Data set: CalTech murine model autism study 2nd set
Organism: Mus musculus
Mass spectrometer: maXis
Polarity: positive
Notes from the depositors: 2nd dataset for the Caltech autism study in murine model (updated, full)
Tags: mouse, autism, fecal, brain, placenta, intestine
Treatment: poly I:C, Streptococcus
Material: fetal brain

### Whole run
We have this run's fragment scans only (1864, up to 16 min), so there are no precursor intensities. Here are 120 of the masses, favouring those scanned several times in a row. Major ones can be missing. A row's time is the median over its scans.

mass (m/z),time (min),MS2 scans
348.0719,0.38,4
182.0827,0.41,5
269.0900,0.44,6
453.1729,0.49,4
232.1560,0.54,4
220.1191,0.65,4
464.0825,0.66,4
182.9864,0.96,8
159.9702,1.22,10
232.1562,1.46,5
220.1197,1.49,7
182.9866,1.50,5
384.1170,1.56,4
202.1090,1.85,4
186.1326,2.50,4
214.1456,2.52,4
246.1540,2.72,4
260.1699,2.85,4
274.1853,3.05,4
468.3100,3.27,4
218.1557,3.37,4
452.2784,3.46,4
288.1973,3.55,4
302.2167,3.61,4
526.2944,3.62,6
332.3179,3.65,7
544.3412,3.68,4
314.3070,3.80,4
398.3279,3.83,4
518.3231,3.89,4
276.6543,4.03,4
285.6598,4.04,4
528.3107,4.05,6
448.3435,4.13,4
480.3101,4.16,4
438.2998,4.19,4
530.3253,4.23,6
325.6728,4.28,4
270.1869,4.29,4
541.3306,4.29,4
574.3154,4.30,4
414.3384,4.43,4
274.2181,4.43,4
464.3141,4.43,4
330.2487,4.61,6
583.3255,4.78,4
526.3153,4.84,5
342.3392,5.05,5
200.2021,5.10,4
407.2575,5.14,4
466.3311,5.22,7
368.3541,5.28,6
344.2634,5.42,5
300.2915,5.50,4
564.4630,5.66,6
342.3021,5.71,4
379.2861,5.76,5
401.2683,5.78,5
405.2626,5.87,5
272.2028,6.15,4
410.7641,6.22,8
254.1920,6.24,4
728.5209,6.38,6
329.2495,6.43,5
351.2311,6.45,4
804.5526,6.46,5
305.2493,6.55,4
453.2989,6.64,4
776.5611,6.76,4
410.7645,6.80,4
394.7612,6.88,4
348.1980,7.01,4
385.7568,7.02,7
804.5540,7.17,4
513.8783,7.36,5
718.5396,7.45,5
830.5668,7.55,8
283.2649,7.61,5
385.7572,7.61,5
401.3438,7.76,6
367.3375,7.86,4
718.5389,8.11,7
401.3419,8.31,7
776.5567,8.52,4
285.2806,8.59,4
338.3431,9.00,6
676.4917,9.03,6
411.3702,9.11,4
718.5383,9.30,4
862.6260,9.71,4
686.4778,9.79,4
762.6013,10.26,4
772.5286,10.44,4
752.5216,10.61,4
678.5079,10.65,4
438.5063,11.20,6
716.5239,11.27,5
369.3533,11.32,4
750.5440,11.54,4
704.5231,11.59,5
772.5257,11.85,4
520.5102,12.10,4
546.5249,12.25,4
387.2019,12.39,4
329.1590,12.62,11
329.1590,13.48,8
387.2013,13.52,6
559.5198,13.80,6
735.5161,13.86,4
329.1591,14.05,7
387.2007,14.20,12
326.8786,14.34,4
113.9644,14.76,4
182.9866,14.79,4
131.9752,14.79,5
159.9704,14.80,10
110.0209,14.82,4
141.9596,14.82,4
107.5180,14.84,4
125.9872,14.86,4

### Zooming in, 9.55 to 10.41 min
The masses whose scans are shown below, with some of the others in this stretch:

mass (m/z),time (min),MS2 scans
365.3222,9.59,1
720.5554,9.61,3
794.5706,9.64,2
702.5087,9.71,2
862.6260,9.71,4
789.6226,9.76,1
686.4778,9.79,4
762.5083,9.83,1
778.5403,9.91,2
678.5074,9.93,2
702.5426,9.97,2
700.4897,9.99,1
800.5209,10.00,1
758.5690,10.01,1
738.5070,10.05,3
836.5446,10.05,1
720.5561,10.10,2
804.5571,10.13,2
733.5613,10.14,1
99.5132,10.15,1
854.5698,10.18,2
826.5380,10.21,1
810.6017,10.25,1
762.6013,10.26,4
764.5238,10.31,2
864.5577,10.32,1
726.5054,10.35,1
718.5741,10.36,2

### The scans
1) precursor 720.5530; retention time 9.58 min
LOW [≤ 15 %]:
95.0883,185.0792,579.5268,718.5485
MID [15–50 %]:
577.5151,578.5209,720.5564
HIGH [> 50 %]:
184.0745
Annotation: Fragments: 578.5209 C36H68NO4+, 184.0745 C5H15NO4P+. Composition C39H79NO8P+; not identified further. Confidence 1.00. Likely class: Glycerophospholipids.

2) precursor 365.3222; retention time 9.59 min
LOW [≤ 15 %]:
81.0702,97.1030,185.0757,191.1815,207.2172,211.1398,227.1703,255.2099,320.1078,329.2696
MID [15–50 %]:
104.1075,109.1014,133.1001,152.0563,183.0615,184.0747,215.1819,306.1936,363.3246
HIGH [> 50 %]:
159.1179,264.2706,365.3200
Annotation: Ion formula probably C27H41+. This spectrum alone may not be enough to confirm it. Much of the strong signal is not assigned to this ion.

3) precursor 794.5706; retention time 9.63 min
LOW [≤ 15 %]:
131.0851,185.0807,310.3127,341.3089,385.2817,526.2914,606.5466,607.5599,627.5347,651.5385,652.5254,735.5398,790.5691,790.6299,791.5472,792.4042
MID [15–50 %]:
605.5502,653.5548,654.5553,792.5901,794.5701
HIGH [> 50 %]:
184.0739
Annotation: Neutral losses: C2H8NO4P to 653.5548. Composition C45H81NO8P+; not identified further. A better scan would help confirm this. Confidence 0.92.

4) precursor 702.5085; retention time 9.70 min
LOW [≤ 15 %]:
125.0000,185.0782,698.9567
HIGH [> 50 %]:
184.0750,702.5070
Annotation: Fragments: 184.0750 C5H15NO4P+, 125.0000 C2H6O4P+. [M+H]+ of PC 30:2, C38H72NO8P (rule-based lipid annotation).

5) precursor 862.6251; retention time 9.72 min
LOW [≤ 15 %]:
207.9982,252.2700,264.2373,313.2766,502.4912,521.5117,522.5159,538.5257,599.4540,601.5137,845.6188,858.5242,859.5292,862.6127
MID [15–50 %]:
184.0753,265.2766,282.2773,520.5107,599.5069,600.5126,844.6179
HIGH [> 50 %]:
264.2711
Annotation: Neutral losses: H2O to 844.6179. Peaks explained: 844.6179 C46H86NO12+, 520.5107 C34H66NO2+, 313.2766 C19H37O3+, 264.2711 C18H34N+, 252.2700 C17H34N+, 184.0753 C12H10NO+. Likely the lipid Hex2Cer 34:1;O2 (C46H87NO13, [M+H]+). Confidence 0.75.

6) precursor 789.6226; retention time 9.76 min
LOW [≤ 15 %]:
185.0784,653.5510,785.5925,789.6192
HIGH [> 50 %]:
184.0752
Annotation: A weak lead: PC 36:1, C44H86NO8P, [M+H]+. The selected precursor is its M+1 isotope peak. Confidence 0.56.

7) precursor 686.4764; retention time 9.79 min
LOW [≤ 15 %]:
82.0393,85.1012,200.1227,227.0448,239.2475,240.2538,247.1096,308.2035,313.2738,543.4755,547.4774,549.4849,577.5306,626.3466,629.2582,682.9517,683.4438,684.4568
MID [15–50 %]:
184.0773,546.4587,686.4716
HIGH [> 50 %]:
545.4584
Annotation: Peaks explained: 547.4774 C35H63O4+, 546.4587 C34H60NO4+, 545.4584 C35H61O4+, 184.0773 C12H10NO+. Composition C37H69NO8P+; not identified further. Confidence 0.98.

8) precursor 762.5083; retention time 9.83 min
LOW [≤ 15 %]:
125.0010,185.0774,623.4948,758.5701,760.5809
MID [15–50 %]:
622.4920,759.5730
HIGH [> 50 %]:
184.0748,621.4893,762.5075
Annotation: Assigned ions: 184.0748 C5H15NO4P+, 125.0010 C2H6O4P+. Composition C43H73NO8P+; not identified further. Confidence 0.99.

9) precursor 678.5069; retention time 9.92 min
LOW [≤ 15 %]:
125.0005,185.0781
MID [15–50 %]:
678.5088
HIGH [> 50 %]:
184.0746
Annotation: Fragments: 184.0746 C5H15NO4P+, 125.0005 C2H6O4P+. Fragments are those of a phosphatidylcholine. Mass fits PC 28:0, C36H72NO8P, as [M+H]+.

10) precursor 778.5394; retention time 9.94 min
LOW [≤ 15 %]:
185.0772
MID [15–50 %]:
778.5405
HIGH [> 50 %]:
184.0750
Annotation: Fragments are those of a phosphatidylcholine. Mass fits PC 36:6, C44H76NO8P, as [M+H]+.

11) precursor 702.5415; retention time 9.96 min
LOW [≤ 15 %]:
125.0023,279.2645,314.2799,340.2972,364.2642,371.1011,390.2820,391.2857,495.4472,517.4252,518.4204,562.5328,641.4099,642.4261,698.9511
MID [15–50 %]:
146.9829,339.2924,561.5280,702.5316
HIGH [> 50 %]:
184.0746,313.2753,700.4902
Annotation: Fragments: 561.5280 C37H69O3+, 339.2924 C21H39O3+, 313.2753 C19H37O3+, 184.0746 C5H15NO4P+. Composition C39H77NO7P+; not identified further. Confidence 0.96. Likely class: Glycerophospholipids.

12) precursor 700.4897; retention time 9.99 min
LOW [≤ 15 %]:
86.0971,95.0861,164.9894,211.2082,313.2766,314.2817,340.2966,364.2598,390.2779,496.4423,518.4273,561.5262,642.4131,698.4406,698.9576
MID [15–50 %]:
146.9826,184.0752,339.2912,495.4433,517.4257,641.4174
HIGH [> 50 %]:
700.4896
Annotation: Elutes with scan 9, and together they fit one molecule, C36H72NO8P, as [M+H]+ there and [M+Na]+ here. The ion is then C36H72NNaO8P+.

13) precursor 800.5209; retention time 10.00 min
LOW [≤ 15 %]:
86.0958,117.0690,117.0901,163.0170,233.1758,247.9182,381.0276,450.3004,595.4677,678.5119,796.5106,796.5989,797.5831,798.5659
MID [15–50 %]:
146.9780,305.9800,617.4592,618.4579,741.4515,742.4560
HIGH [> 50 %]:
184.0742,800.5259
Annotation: Composition C44H76NNaO8P+; not identified further. Another ion of the same compound would help confirm this. Confidence 0.96.

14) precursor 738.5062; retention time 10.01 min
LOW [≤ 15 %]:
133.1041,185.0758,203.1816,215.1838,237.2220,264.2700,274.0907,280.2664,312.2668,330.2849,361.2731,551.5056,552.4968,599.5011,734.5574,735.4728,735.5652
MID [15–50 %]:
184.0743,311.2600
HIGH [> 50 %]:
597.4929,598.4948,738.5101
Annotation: Assigned product ions: 598.4948 C35H69NO4P+, 551.5056 C35H67O4+, 311.2600 C19H35O3+, 280.2664 C18H34NO+, 203.1816 C15H23+, 184.0743 C5H15NO4P+. Composition C41H73NO8P+; not identified further. Confidence 1.00.

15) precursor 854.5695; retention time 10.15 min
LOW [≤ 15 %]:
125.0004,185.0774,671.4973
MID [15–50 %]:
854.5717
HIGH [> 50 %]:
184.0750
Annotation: Level 3: PC 42:10 | C50H80NO8P | [M+H]+. Sum composition; the individual chains are not resolved.

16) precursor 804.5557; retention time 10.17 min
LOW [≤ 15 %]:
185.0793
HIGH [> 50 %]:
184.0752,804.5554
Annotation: [M+H]+ of PC 38:7, C46H78NO8P. Confidence 0.96.

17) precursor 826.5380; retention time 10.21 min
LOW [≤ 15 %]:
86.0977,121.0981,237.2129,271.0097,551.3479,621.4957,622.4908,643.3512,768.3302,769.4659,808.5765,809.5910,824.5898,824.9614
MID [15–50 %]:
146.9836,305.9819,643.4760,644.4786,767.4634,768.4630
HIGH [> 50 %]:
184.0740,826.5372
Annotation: Composition C46H78NNaO8P+; not identified further. Another ion of the same compound would help confirm this. Confidence 0.94.

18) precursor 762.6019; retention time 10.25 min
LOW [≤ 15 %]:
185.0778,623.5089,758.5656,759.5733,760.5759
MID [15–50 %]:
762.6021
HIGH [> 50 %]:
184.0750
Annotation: [M+H]+ of PC 34:0, C42H84NO8P (rule-based lipid annotation).

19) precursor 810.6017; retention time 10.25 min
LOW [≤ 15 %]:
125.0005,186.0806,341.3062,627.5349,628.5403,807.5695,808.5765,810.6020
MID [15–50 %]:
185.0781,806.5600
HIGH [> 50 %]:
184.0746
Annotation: Assigned product ions: 341.3062 C21H41O3+, 184.0746 C5H15NO4P+, 125.0005 C2H6O4P+. Ion C46H85NO8P+, likely [M+H]+ of C46H84NO8P; structure open. Confidence 0.94.

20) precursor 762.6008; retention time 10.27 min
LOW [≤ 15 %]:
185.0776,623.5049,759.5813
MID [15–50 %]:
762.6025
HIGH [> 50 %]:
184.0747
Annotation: Fragments: 623.5049 C34H72O7P+, 184.0747 C5H15NO4P+. [M+H]+ of PC 34:0, C42H84NO8P (rule-based lipid annotation). Sum composition; the individual chains are not resolved.

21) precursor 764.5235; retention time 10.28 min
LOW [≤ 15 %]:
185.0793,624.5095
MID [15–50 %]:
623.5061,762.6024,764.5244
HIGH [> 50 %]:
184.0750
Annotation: Composition C43H75NO8P+; not identified further. Confidence 0.99.

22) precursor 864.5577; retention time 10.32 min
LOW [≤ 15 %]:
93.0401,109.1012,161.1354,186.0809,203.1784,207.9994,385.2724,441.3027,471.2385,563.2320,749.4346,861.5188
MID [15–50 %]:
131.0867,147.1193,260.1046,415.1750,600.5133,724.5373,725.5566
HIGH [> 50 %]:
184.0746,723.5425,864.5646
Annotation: Fragments: 260.1046 C11H19NO4P+, 184.0746 C5H15NO4P+, 131.0867 C10H11+. Precursor ion composition C51H79NO8P+; no structure assigned.

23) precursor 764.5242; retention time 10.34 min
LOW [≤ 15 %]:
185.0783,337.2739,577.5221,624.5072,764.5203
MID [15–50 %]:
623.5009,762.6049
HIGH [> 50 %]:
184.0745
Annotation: Peaks explained: 577.5221 C37H69O4+, 337.2739 C21H37O3+, 184.0745 C5H15NO4P+. Composition C43H75NO8P+; not identified further. Confidence 0.99.

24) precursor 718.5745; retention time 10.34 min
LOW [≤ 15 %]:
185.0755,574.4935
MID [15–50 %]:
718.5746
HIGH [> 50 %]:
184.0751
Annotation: ether phosphatidylcholine; PC O-32:1; C40H80NO7P; [M+H]+.

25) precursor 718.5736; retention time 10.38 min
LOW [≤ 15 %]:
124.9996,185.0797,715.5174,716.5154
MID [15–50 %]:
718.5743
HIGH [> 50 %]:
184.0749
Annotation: Peaks explained: 184.0749 C5H15NO4P+, 124.9996 C2H6O4P+. Lipid: PC O-32:1 (C40H80NO7P, [M+H]+).

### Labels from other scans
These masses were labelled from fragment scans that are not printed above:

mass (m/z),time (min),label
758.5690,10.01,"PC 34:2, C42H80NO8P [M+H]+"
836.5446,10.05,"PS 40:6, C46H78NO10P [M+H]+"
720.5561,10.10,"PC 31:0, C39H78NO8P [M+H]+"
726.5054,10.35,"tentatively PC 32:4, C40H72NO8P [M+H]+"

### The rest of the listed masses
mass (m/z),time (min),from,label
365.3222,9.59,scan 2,tentatively C27H41+ (the spectrum may be mixed)
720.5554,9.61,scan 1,C39H79NO8P+
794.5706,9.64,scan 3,probably C45H81NO8P+
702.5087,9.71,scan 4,"PC 30:2, C38H72NO8P [M+H]+"
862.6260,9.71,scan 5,"likely Hex2Cer 34:1;O2, C46H87NO13 [M+H]+"
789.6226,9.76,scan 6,perhaps an isotope peak of C44H87NO8P+
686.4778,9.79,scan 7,C37H69NO8P+
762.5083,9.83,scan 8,C43H73NO8P+
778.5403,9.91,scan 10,"PC 36:6, C44H76NO8P [M+H]+"
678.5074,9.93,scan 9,"PC 28:0, C36H72NO8P [M+H]+"
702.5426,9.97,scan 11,C39H77NO7P+
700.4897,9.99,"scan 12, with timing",probably [M+Na]+ of the molecule that gives 678.5074 (PC 28:0)
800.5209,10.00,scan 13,probably C44H76NNaO8P+
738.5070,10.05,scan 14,C41H73NO8P+
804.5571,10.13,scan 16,"PC 38:7, C46H78NO8P [M+H]+"
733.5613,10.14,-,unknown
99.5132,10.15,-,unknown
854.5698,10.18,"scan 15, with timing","PC 42:10, C50H80NO8P [M+H]+, though it may just be [M+2Na-H]+ of the molecule that gives 810.6017 (C46H84NO8P)"
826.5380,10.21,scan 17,probably C46H78NNaO8P+
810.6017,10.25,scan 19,probably C46H84NO8P [M+H]+
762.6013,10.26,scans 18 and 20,"PC 34:0, C42H84NO8P [M+H]+"
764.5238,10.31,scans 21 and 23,C43H75NO8P+
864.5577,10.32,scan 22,C51H79NO8P+
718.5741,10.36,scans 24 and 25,"PC O-32:1, C40H80NO7P [M+H]+"

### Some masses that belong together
- At 9.93 min, 2 masses probably come from one molecule, PC 28:0 (C36H72NO8P): 678.5074 [M+H]+ and 700.4897 [M+Na]+.